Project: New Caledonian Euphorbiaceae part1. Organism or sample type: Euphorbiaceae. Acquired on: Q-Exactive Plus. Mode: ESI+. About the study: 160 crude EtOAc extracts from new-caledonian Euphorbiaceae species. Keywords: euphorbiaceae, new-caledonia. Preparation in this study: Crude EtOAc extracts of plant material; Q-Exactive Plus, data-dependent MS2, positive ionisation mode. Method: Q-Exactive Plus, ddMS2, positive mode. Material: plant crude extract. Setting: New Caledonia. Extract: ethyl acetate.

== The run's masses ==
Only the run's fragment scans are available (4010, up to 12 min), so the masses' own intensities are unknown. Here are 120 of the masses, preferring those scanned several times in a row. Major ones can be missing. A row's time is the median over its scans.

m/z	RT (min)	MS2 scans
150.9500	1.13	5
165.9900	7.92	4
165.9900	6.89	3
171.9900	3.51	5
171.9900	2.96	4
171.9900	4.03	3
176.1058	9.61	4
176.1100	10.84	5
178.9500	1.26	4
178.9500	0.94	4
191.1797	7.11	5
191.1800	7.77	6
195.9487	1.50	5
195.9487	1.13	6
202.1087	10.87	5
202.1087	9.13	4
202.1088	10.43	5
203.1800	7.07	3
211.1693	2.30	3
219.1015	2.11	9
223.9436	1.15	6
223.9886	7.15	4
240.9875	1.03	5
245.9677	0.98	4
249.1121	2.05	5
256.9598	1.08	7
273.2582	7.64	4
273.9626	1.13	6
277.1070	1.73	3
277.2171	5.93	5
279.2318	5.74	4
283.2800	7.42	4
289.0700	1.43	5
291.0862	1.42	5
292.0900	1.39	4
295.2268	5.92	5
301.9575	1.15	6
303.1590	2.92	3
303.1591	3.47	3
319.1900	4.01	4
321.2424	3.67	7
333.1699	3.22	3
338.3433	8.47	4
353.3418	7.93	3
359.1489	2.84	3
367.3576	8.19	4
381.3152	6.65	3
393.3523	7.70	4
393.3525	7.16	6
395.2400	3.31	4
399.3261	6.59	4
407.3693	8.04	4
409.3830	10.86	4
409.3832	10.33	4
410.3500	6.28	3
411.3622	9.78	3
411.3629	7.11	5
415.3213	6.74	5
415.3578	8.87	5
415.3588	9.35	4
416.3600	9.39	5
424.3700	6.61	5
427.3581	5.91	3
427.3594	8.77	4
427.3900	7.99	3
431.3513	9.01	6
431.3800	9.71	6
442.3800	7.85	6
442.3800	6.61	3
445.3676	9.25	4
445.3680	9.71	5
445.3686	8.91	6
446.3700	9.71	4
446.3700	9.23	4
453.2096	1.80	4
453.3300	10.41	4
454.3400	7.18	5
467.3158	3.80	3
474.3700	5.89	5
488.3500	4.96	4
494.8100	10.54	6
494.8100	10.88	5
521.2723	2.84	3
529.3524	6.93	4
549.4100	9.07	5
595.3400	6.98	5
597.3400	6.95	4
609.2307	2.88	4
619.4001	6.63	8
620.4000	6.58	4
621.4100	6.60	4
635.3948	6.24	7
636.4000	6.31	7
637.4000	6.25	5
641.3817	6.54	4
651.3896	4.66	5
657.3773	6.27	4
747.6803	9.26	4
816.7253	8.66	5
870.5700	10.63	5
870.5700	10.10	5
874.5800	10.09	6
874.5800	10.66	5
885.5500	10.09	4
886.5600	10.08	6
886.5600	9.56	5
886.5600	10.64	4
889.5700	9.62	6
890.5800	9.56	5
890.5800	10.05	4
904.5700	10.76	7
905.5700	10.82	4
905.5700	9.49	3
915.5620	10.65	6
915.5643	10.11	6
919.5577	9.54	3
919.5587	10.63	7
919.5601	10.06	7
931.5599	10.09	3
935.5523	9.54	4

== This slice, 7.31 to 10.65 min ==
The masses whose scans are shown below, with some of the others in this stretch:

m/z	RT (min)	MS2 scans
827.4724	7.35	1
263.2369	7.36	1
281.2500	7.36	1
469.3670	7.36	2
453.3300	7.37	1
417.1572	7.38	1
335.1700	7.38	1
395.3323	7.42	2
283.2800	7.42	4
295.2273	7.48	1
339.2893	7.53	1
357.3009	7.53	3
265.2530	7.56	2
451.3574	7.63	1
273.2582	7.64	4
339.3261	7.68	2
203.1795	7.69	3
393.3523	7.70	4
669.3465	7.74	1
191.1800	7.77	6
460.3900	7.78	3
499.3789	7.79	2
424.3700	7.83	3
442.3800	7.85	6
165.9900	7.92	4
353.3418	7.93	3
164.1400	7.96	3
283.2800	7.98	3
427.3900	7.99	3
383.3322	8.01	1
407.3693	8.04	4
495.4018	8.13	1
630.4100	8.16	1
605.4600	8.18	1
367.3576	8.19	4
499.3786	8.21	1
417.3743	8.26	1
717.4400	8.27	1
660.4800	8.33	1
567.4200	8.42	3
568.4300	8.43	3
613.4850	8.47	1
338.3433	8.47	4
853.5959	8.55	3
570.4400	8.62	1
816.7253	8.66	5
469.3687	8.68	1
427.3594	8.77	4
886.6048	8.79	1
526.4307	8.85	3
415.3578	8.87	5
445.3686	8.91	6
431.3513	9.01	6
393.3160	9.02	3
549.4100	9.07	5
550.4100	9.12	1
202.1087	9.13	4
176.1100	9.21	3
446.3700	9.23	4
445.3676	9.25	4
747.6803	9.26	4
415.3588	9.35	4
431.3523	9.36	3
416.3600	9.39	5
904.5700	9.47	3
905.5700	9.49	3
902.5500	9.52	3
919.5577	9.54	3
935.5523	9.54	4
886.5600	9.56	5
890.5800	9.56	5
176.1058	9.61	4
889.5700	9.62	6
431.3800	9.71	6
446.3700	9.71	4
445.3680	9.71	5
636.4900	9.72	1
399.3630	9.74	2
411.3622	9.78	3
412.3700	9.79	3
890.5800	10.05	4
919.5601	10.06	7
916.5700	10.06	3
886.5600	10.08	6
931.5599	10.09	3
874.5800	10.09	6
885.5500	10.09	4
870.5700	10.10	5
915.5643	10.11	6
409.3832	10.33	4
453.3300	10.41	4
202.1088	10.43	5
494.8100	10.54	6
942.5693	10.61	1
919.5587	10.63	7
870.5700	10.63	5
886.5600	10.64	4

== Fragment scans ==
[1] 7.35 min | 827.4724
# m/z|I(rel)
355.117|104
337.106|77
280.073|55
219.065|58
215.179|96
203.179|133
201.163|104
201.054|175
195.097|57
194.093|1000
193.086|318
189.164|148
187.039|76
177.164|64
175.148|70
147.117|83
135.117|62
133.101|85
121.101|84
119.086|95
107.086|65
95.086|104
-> Fragments with one fitting formula: 119.086 C9H11+, 107.086 C8H11+, 95.086 C7H11+.

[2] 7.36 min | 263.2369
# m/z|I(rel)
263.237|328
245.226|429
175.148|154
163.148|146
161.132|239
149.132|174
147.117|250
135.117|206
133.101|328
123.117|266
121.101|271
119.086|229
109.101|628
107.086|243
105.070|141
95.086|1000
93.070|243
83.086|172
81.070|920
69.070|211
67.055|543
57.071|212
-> 2,4,6-Tri-tert-butylphenol, C18H30O, [M+H]+, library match (level 2). SMILES CC(C)(C)c1cc(C(C)(C)C)c(O)c(C(C)(C)C)c1 Isomers are not excluded.
Fragment ions:
- 57.071 C4H9+
- 67.055 C5H7+
- 69.070 C5H9+
- 81.070 C6H9+
- 83.086 C6H11+
- 93.070 C7H9+
- 95.086 C7H11+
- 105.070 C8H9+
- 107.086 C8H11+
- 109.101 C8H13+
- 119.086 C9H11+
- 149.132 C11H17+
- 161.132 C12H17+
- 163.148 C12H19+
- 175.148 C13H19+ (C5H12O lost)
- 245.226 C18H29+ (H2O lost)
- 263.237 C18H31O+ (precursor)

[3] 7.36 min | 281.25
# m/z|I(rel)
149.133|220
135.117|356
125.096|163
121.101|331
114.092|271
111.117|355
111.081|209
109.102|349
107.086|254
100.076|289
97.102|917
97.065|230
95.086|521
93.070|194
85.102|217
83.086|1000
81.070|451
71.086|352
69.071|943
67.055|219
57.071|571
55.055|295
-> Fragments with one fitting formula: 85.102 C6H13+, 83.086 C6H11+, 81.070 C6H9+, 71.086 C5H11+, 69.071 C5H9+.

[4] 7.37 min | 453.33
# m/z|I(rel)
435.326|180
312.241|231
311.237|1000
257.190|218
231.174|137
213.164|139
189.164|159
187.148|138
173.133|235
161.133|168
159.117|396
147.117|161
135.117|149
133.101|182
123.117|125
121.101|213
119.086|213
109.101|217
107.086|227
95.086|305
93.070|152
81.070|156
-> Fragments with one fitting formula: 173.133 C13H17+, 161.133 C12H17+, 119.086 C9H11+, 109.101 C8H13+, 107.086 C8H11+, 95.086 C7H11+, 93.070 C7H9+, 81.070 C6H9+.

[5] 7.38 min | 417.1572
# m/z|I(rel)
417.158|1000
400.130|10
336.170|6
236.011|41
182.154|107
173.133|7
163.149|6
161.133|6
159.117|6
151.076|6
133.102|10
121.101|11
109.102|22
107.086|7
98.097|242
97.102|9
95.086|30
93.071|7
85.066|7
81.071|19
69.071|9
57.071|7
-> Fragments with one fitting formula: 109.102 C8H13+, 98.097 C6H12N+, 95.086 C7H11+.

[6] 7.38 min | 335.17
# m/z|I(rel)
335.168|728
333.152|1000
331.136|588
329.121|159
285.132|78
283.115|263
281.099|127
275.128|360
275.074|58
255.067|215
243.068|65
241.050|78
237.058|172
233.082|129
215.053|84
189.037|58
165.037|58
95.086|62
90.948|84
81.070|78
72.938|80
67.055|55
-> Fragments with one fitting formula: 95.086 C7H11+, 81.070 C6H9+.

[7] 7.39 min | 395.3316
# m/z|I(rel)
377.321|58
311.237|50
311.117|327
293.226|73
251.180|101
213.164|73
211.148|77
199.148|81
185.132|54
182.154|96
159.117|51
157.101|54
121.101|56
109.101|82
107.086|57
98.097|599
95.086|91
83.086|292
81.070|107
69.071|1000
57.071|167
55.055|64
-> Fragments with one fitting formula: 157.101 C12H13+, 109.101 C8H13+, 107.086 C8H11+, 98.097 C6H12N+, 95.086 C7H11+, 83.086 C6H11+, 81.070 C6H9+, 69.071 C5H9+.

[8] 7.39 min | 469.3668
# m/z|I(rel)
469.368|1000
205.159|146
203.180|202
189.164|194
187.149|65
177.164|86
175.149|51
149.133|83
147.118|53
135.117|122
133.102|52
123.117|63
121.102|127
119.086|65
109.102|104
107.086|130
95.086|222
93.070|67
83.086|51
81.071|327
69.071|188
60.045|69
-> Fragments with one fitting formula: 149.133 C11H17+, 119.086 C9H11+, 107.086 C8H11+, 95.086 C7H11+, 93.070 C7H9+, 83.086 C6H11+.

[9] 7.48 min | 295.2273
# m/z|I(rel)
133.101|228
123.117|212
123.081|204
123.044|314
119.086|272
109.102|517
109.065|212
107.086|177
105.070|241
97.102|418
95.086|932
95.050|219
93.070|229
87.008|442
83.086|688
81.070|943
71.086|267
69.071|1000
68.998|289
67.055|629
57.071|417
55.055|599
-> Level 3: C18H30O3 | [M+H]+ | FA 18:3;O or isomer.
Fragment ions:
- 55.055 C4H7+
- 57.071 C4H9+
- 67.055 C5H7+
- 69.071 C5H9+
- 71.086 C5H11+
- 81.070 C6H9+
- 83.086 C6H11+
- 93.070 C7H9+
- 95.050 C6H7O+
- 95.086 C7H11+
- 97.102 C7H13+
- 105.070 C8H9+
- 107.086 C8H11+
- 109.102 C8H13+
- 119.086 C9H11+
- 123.081 C8H11O+

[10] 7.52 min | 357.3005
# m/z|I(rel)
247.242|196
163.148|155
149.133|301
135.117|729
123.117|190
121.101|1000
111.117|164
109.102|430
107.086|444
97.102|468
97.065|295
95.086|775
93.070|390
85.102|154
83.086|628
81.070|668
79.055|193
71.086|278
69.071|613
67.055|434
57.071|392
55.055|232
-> Lipid MG 18:1 (C21H40O4, [M+H]+), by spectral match. The chain is known only by its carbons and double bonds.
Fragment ions:
- 55.055 C4H7+
- 57.071 C4H9+
- 67.055 C5H7+
- 69.071 C5H9+
- 71.086 C5H11+
- 79.055 C6H7+
- 81.070 C6H9+
- 83.086 C6H11+
- 85.102 C6H13+
- 93.070 C7H9+
- 95.086 C7H11+
- 97.065 C6H9O+
- 97.102 C7H13+
- 107.086 C8H11+
- 109.102 C8H13+
- 111.117 C8H15+
- 149.133 C11H17+
- 163.148 C12H19+
- 247.242 C18H31+

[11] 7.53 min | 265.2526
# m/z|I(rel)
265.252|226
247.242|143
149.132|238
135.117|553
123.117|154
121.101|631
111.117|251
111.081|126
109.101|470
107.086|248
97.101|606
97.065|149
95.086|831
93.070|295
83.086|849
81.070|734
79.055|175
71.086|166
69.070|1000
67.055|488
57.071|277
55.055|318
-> [M+H-H2O]+ of FA 18:1, C18H34O2; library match, given at the level the spectrum supports.
Fragment ions:
- 55.055 C4H7+
- 57.071 C4H9+
- 67.055 C5H7+
- 69.070 C5H9+
- 71.086 C5H11+
- 79.055 C6H7+
- 81.070 C6H9+
- 83.086 C6H11+
- 93.070 C7H9+
- 95.086 C7H11+
- 97.065 C6H9O+
- 97.101 C7H13+
- 107.086 C8H11+
- 109.101 C8H13+
- 111.081 C7H11O+
- 111.117 C8H15+
- 149.132 C11H17+
- 247.242 C18H31+ (H2O lost)
- 265.252 C18H33O+ (precursor)

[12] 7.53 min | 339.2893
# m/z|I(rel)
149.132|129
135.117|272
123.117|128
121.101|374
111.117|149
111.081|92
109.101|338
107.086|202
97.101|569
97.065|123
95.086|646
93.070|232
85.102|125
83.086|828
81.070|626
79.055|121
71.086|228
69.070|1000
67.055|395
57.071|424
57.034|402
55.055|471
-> Comes out with scan 10, and the two masses fit one molecule, C21H40O4, as [M+H]+ there and [M+H-H2O]+ here. MG 18:1, C21H40O4, [M+H-H2O]+ (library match).
Fragment ions:
- 55.055 C4H7+
- 57.034 C3H5O+
- 57.071 C4H9+
- 67.055 C5H7+
- 69.070 C5H9+
- 71.086 C5H11+
- 79.055 C6H7+
- 81.070 C6H9+
- 83.086 C6H11+
- 85.102 C6H13+
- 93.070 C7H9+
- 95.086 C7H11+
- 97.065 C6H9O+
- 97.101 C7H13+
- 107.086 C8H11+
- 109.101 C8H13+
- 111.081 C7H11O+
- 111.117 C8H15+
- 149.132 C11H17+

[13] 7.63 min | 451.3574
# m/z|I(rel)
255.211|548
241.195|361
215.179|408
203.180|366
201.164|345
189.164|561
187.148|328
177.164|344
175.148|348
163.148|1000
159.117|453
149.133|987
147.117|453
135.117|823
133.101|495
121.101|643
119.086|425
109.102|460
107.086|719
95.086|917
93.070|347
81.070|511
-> [M+H-H2O]+, C31H48O3, C=C(C)C1CCC2(C(=O)OC)CCC3(C)C(CCC4C5(C)CCC(=O)C(C)(C)C5CCC43C)C12, methyl betulonate [level 2].
Fragment ions:
- 81.070 C6H9+
- 93.070 C7H9+
- 95.086 C7H11+
- 107.086 C8H11+
- 109.102 C8H13+
- 119.086 C9H11+
- 149.133 C11H17+
- 163.148 C12H19+
- 175.148 C13H19+
- 177.164 C13H21+
- 187.148 C14H19+
- 189.164 C14H21+
- 201.164 C15H21+
- 203.180 C15H23+
- 215.179 C16H23+
- 241.195 C18H25+

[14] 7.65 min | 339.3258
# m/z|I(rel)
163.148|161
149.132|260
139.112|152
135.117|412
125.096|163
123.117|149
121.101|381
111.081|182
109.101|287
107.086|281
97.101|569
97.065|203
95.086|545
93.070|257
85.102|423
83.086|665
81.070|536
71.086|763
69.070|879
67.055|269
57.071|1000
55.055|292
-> [M+H]+ of FA 22:1, C22H42O2; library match, given at the level the spectrum supports.
Fragment ions:
- 55.055 C4H7+
- 57.071 C4H9+
- 67.055 C5H7+
- 69.070 C5H9+
- 71.086 C5H11+
- 81.070 C6H9+
- 83.086 C6H11+
- 85.102 C6H13+
- 93.070 C7H9+
- 95.086 C7H11+
- 97.065 C6H9O+
- 97.101 C7H13+
- 107.086 C8H11+
- 109.101 C8H13+
- 111.081 C7H11O+
- 125.096 C8H13O+
- 139.112 C9H15O+
- 149.132 C11H17+
- 163.148 C12H19+

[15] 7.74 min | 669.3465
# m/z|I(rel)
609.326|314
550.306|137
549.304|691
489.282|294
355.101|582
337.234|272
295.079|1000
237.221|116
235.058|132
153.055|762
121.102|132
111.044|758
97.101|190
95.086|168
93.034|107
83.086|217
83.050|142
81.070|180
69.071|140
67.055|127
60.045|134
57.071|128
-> Fragments with one fitting formula: 153.055 C8H9O3+, 111.044 C6H7O2+, 97.101 C7H13+, 95.086 C7H11+, 93.034 C6H5O+, 83.086 C6H11+, 83.050 C5H7O+, 81.070 C6H9+, 69.071 C5H9+, 67.055 C5H7+.

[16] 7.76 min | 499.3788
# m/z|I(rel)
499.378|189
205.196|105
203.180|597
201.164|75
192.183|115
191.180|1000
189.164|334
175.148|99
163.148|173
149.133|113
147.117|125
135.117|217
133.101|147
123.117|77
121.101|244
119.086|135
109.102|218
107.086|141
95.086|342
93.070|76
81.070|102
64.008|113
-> Formula C32H50O4, ion [M+H]+. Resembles Ursolic acid 3-acetate (CC(=O)OC1CCC2(C)C(CCC3(C)C2CC=C2C4C(C)C(C)CCC4(C(=O)O)CCC23C)C1(C)C) but not peak for peak; possibly an isomer. The isomer Oleanolic acid 3-acetate (CC(=O)OC1CCC2(C)C(CCC3(C)C2CC=C2C4CC(C)(C)CCC4(C(=O)O)CCC23C)C1(C)C) fits about as well.
Fragment ions:
- 81.070 C6H9+
- 93.070 C7H9+
- 95.086 C7H11+
- 107.086 C8H11+
- 109.102 C8H13+
- 119.086 C9H11+
- 149.133 C11H17+
- 163.148 C12H19+
- 175.148 C13H19+
- 189.164 C14H21+
- 191.180 C14H23+
- 201.164 C15H21+
- 203.180 C15H23+
- 205.196 C15H25+
- 499.378 C32H51O4+ (precursor)

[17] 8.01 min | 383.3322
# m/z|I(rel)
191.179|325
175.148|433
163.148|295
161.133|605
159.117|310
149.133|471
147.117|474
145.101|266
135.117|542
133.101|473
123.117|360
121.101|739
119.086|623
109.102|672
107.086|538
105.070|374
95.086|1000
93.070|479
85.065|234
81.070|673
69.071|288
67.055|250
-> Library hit: 24-oxocholesterol (LMST01010133); C27H44O2; [M+H-H2O]+; CC(C)C(=O)CCC(C)C1CCC2C3CC=C4CC(O)CCC4(C)C3CCC12C.
Fragment ions:
- 67.055 C5H7+
- 69.071 C5H9+
- 81.070 C6H9+
- 93.070 C7H9+
- 95.086 C7H11+
- 105.070 C8H9+
- 107.086 C8H11+
- 109.102 C8H13+
- 119.086 C9H11+
- 149.133 C11H17+
- 161.133 C12H17+
- 163.148 C12H19+
- 175.148 C13H19+

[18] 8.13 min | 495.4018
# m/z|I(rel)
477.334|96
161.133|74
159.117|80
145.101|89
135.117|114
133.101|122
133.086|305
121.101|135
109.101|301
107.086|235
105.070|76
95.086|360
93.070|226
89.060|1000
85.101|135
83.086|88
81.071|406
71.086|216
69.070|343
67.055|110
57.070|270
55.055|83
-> Fragments with one fitting formula: 161.133 C12H17+, 109.101 C8H13+, 107.086 C8H11+, 105.070 C8H9+, 95.086 C7H11+, 93.070 C7H9+, 89.060 C4H9O2+, 85.101 C6H13+, 83.086 C6H11+, 69.070 C5H9+, 67.055 C5H7+, 57.070 C4H9+. Often a marker: 89.060 (polyethylene glycol unit); isomers are possible.

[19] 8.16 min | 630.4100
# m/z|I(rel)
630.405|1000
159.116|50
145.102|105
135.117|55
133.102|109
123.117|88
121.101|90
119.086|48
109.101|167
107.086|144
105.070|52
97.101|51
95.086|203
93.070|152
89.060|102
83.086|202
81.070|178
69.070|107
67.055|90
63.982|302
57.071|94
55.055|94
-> Fragments with one fitting formula: 119.086 C9H11+, 109.101 C8H13+, 107.086 C8H11+, 105.070 C8H9+, 97.101 C7H13+, 95.086 C7H11+, 93.070 C7H9+, 89.060 C4H9O2+, 83.086 C6H11+, 81.070 C6H9+, 69.070 C5H9+, 67.055 C5H7+, 57.071 C4H9+. Often a marker: 89.060 (polyethylene glycol unit); isomers are possible.

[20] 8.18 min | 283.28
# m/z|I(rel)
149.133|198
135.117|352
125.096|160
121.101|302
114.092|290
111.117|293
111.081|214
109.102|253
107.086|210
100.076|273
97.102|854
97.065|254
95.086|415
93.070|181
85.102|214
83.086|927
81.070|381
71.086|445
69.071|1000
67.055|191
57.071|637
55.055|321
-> Fragments with one fitting formula: 83.086 C6H11+, 81.070 C6H9+, 71.086 C5H11+, 69.071 C5H9+, 67.055 C5H7+.

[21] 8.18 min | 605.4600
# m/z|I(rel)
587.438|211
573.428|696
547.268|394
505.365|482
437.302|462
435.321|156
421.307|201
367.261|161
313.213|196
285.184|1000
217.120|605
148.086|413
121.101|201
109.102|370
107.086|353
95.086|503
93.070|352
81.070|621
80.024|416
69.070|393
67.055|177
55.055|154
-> Fragments with one fitting formula: 109.102 C8H13+, 107.086 C8H11+, 95.086 C7H11+, 93.070 C7H9+, 81.070 C6H9+, 69.070 C5H9+, 67.055 C5H7+, 55.055 C4H7+.

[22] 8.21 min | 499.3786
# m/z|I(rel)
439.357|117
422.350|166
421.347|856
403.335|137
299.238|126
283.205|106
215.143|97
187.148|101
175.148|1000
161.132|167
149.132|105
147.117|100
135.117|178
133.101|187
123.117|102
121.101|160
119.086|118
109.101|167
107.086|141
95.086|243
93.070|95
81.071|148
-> Formula C32H50O4, ion [M+H]+. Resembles 2a-Acetoxy-3,22-stictandione (CC(=O)OC1CC2(C)C(CCC3(C)C2CCC2C4(C)CCC(C)(C)C(=O)C4CCC23C)C(C)(C)C1=O) but not peak for peak; possibly an isomer.
Fragment ions:
- 81.071 C6H9+
- 93.070 C7H9+
- 95.086 C7H11+
- 107.086 C8H11+
- 109.101 C8H13+
- 119.086 C9H11+
- 149.132 C11H17+
- 161.132 C12H17+
- 175.148 C13H19+
- 187.148 C14H19+
- 421.347 C30H45O+ (C2H6O3 lost)
- 439.357 C30H47O2+ (C2H4O2 lost)

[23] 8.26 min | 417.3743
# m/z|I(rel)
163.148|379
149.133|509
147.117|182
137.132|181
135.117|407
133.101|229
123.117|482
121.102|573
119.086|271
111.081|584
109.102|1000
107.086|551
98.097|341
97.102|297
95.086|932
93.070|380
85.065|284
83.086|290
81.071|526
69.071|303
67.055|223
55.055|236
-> Fragments with one fitting formula: 163.148 C12H19+, 149.133 C11H17+, 137.132 C10H17+, 119.086 C9H11+, 111.081 C7H11O+, 109.102 C8H13+, 107.086 C8H11+, 98.097 C6H12N+, 97.102 C7H13+, 95.086 C7H11+, 93.070 C7H9+, 85.065 C5H9O+, 83.086 C6H11+, 81.071 C6H9+.

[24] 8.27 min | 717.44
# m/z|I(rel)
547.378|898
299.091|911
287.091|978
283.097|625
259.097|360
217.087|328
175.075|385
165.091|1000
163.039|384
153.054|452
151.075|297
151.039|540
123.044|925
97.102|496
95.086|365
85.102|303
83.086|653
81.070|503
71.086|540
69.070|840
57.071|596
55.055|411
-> Fragments with one fitting formula: 153.054 C8H9O3+, 123.044 C7H7O2+, 97.102 C7H13+, 95.086 C7H11+, 85.102 C6H13+, 83.086 C6H11+, 81.070 C6H9+, 71.086 C5H11+, 69.070 C5H9+.

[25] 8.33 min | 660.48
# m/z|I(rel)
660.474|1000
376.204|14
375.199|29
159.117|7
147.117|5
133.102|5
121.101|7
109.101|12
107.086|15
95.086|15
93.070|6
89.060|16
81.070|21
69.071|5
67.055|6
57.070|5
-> Fragments with one fitting formula: 109.101 C8H13+, 107.086 C8H11+, 95.086 C7H11+, 93.070 C7H9+, 89.060 C4H9O2+, 81.070 C6H9+, 57.070 C4H9+. Often a marker: 89.060 (polyethylene glycol unit); isomers are possible.

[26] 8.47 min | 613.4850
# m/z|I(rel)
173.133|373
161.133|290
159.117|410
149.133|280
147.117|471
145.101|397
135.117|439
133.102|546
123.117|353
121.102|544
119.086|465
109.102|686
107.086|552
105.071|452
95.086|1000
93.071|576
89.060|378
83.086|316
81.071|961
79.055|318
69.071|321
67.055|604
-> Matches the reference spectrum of DG 36:6: C39H64O5, ion [M+H]+.
Fragment ions:
- 67.055 C5H7+
- 69.071 C5H9+
- 79.055 C6H7+
- 81.071 C6H9+
- 83.086 C6H11+
- 93.071 C7H9+
- 95.086 C7H11+
- 105.071 C8H9+
- 107.086 C8H11+
- 109.102 C8H13+
- 119.086 C9H11+
- 149.133 C11H17+
- 161.133 C12H17+
- 173.133 C13H17+

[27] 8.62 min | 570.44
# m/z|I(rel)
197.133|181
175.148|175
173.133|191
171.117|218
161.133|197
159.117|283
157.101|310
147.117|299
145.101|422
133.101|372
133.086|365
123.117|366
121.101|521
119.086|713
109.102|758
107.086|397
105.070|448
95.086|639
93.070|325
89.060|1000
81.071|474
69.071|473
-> Ion formula probably C40H57O2+. The selected precursor is its M+1 isotope peak. Estimated probability 0.77.

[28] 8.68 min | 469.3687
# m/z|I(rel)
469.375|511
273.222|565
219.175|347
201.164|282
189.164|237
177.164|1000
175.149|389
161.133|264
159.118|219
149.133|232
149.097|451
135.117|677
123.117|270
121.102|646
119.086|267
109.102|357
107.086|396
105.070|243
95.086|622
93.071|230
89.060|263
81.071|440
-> C31H48O3, [M+H]+: methyl betulonate or an isomer (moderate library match). C=C(C)C1CCC2(C(=O)OC)CCC3(C)C(CCC4C5(C)CCC(=O)C(C)(C)C5CCC43C)C12.
Fragment ions:
- 81.071 C6H9+
- 93.071 C7H9+
- 95.086 C7H11+
- 105.070 C8H9+
- 107.086 C8H11+
- 109.102 C8H13+
- 119.086 C9H11+
- 149.133 C11H17+
- 161.133 C12H17+
- 175.149 C13H19+
- 177.164 C13H21+
- 189.164 C14H21+
- 201.164 C15H21+

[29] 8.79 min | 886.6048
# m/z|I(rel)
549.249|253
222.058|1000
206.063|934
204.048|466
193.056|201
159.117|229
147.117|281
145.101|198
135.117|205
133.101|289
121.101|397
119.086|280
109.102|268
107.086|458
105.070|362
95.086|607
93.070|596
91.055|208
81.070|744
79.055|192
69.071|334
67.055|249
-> Fragments with one fitting formula: 119.086 C9H11+, 109.102 C8H13+, 107.086 C8H11+, 105.070 C8H9+, 95.086 C7H11+, 93.070 C7H9+, 91.055 C7H7+, 81.070 C6H9+, 79.055 C6H7+, 69.071 C5H9+. Often a marker: 91.055 (benzyl or tropylium); isomers are possible.

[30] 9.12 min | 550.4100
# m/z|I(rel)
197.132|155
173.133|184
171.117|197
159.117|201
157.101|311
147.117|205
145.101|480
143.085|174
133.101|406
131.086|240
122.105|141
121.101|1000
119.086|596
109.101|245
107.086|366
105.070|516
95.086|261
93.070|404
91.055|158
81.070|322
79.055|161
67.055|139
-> Tentative: alisol A 24-acetate (C32H52O6, [M+NH4]+), CC(=O)OC(C(O)CC(C)C1=C2CC(O)C3C4(C)CCC(=O)C(C)(C)C4CCC3(C)C2(C)CC1)C(C)(C)O, or a close isomer.
Fragment ions:
- 67.055 C5H7+
- 79.055 C6H7+
- 81.070 C6H9+
- 91.055 C7H7+
- 93.070 C7H9+
- 95.086 C7H11+
- 105.070 C8H9+
- 107.086 C8H11+
- 109.101 C8H13+
- 119.086 C9H11+
- 131.086 C10H11+
- 157.101 C12H13+
- 171.117 C13H15+
- 173.133 C13H17+

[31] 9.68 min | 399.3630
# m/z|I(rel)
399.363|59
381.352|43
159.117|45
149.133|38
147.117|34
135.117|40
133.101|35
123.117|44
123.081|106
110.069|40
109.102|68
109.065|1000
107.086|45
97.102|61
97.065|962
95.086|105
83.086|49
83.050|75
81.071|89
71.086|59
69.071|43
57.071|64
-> Level 2: Brassicasterol | C28H46O | [M+H]+ | CC(C)C(C)C=CC(C)C1CCC2C3CC=C4CC(O)CCC4(C)C3CCC12C.
Fragment ions:
- 71.086 C5H11+
- 81.071 C6H9+
- 83.050 C5H7O+
- 95.086 C7H11+
- 97.065 C6H9O+
- 97.102 C7H13+
- 107.086 C8H11+
- 109.065 C7H9O+
- 123.081 C8H11O+
- 149.133 C11H17+
- 381.352 C28H45+ (H2O lost)
- 399.363 C28H47O+ (precursor)

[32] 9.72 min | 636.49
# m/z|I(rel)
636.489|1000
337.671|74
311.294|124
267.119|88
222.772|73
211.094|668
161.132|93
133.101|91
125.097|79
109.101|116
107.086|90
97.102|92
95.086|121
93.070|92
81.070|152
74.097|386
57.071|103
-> Fragments with one fitting formula: 161.132 C12H17+, 125.097 C8H13O+, 109.101 C8H13+, 107.086 C8H11+, 97.102 C7H13+, 95.086 C7H11+, 93.070 C7H9+, 81.070 C6H9+, 74.097 C4H12N+, 57.071 C4H9+.

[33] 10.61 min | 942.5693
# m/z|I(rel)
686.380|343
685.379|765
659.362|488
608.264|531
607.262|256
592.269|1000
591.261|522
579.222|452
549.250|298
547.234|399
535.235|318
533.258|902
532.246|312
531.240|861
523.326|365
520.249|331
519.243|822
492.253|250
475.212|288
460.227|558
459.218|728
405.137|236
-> Not annotated.

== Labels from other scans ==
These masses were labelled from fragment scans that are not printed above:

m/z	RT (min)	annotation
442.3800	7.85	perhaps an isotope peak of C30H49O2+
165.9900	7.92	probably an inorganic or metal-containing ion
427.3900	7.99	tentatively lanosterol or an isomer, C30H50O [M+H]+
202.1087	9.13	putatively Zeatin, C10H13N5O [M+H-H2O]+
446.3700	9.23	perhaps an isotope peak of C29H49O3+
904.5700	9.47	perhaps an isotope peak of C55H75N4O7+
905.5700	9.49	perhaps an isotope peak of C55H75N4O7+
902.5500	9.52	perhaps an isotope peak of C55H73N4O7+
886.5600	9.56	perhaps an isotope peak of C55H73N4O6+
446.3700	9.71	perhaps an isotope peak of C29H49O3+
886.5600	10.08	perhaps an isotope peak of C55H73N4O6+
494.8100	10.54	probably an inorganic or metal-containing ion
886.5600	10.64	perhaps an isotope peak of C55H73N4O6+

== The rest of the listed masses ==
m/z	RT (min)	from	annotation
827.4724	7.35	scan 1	no label
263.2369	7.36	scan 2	putatively 2,4,6-Tri-tert-butylphenol, C18H30O [M+H]+, usually a lab contaminant
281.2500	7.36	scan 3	no label
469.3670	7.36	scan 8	no label
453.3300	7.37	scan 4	no label
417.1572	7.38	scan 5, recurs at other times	no label (perhaps background, or a peak's tail)
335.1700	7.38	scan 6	no label
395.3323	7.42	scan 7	no label
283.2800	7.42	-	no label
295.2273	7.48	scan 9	tentatively FA 18:3;O or an isomer, C18H30O3 [M+H]+
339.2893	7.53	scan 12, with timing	probably [M+H-H2O]+ of the molecule that gives 357.3009 (putatively MG 18:1)
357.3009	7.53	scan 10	putatively MG 18:1, C21H40O4 [M+H]+
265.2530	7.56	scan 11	putatively FA 18:1, C18H34O2 [M+H-H2O]+
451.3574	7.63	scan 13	putatively methyl betulonate, C31H48O3 [M+H-H2O]+
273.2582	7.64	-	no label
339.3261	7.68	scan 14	putatively FA 22:1, C22H42O2 [M+H]+
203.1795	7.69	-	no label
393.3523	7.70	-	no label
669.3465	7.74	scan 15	no label
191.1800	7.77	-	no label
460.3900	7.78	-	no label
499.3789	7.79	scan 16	tentatively Ursolic acid 3-acetate or an isomer, C32H50O4 [M+H]+
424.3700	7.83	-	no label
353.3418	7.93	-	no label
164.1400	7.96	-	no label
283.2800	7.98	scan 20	no label
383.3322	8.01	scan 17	putatively 24-oxocholesterol (LMST01010133), C27H44O2 [M+H-H2O]+
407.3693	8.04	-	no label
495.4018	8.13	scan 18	no label
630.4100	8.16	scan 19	no label
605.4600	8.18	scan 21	no label
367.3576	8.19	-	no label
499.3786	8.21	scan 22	tentatively 2a-Acetoxy-3,22-stictandione or an isomer, C32H50O4 [M+H]+
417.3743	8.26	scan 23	no label
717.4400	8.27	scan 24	no label
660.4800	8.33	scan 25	no label
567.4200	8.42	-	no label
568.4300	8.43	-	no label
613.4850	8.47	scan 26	putatively DG 36:6, C39H64O5 [M+H]+
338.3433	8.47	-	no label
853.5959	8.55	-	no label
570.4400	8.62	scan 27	perhaps an isotope peak of C40H57O2+
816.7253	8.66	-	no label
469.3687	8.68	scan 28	tentatively methyl betulonate or an isomer, C31H48O3 [M+H]+
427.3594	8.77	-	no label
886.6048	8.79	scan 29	no label
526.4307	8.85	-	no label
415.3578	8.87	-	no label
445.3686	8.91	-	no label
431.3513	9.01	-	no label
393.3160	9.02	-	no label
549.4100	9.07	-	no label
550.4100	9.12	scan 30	tentatively alisol A 24-acetate or an isomer, C32H52O6 [M+NH4]+
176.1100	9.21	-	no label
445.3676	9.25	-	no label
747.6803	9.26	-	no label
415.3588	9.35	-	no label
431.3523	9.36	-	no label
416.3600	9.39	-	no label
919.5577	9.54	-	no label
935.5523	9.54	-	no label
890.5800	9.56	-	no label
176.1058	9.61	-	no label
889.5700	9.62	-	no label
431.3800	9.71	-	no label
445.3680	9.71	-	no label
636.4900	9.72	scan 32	no label
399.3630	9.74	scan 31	putatively Brassicasterol, C28H46O [M+H]+
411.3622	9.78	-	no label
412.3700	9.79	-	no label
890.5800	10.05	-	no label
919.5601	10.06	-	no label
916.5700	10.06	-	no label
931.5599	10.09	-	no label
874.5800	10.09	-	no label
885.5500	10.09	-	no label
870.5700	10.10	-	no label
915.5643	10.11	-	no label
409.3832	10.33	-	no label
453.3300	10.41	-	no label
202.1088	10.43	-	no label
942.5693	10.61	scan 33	no label
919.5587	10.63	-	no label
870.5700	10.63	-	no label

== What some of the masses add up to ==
- At 7.53 min, 2 masses probably come from one molecule, putatively MG 18:1 (C21H40O4): 357.3009 [M+H]+ and 339.2893 [M+H-H2O]+.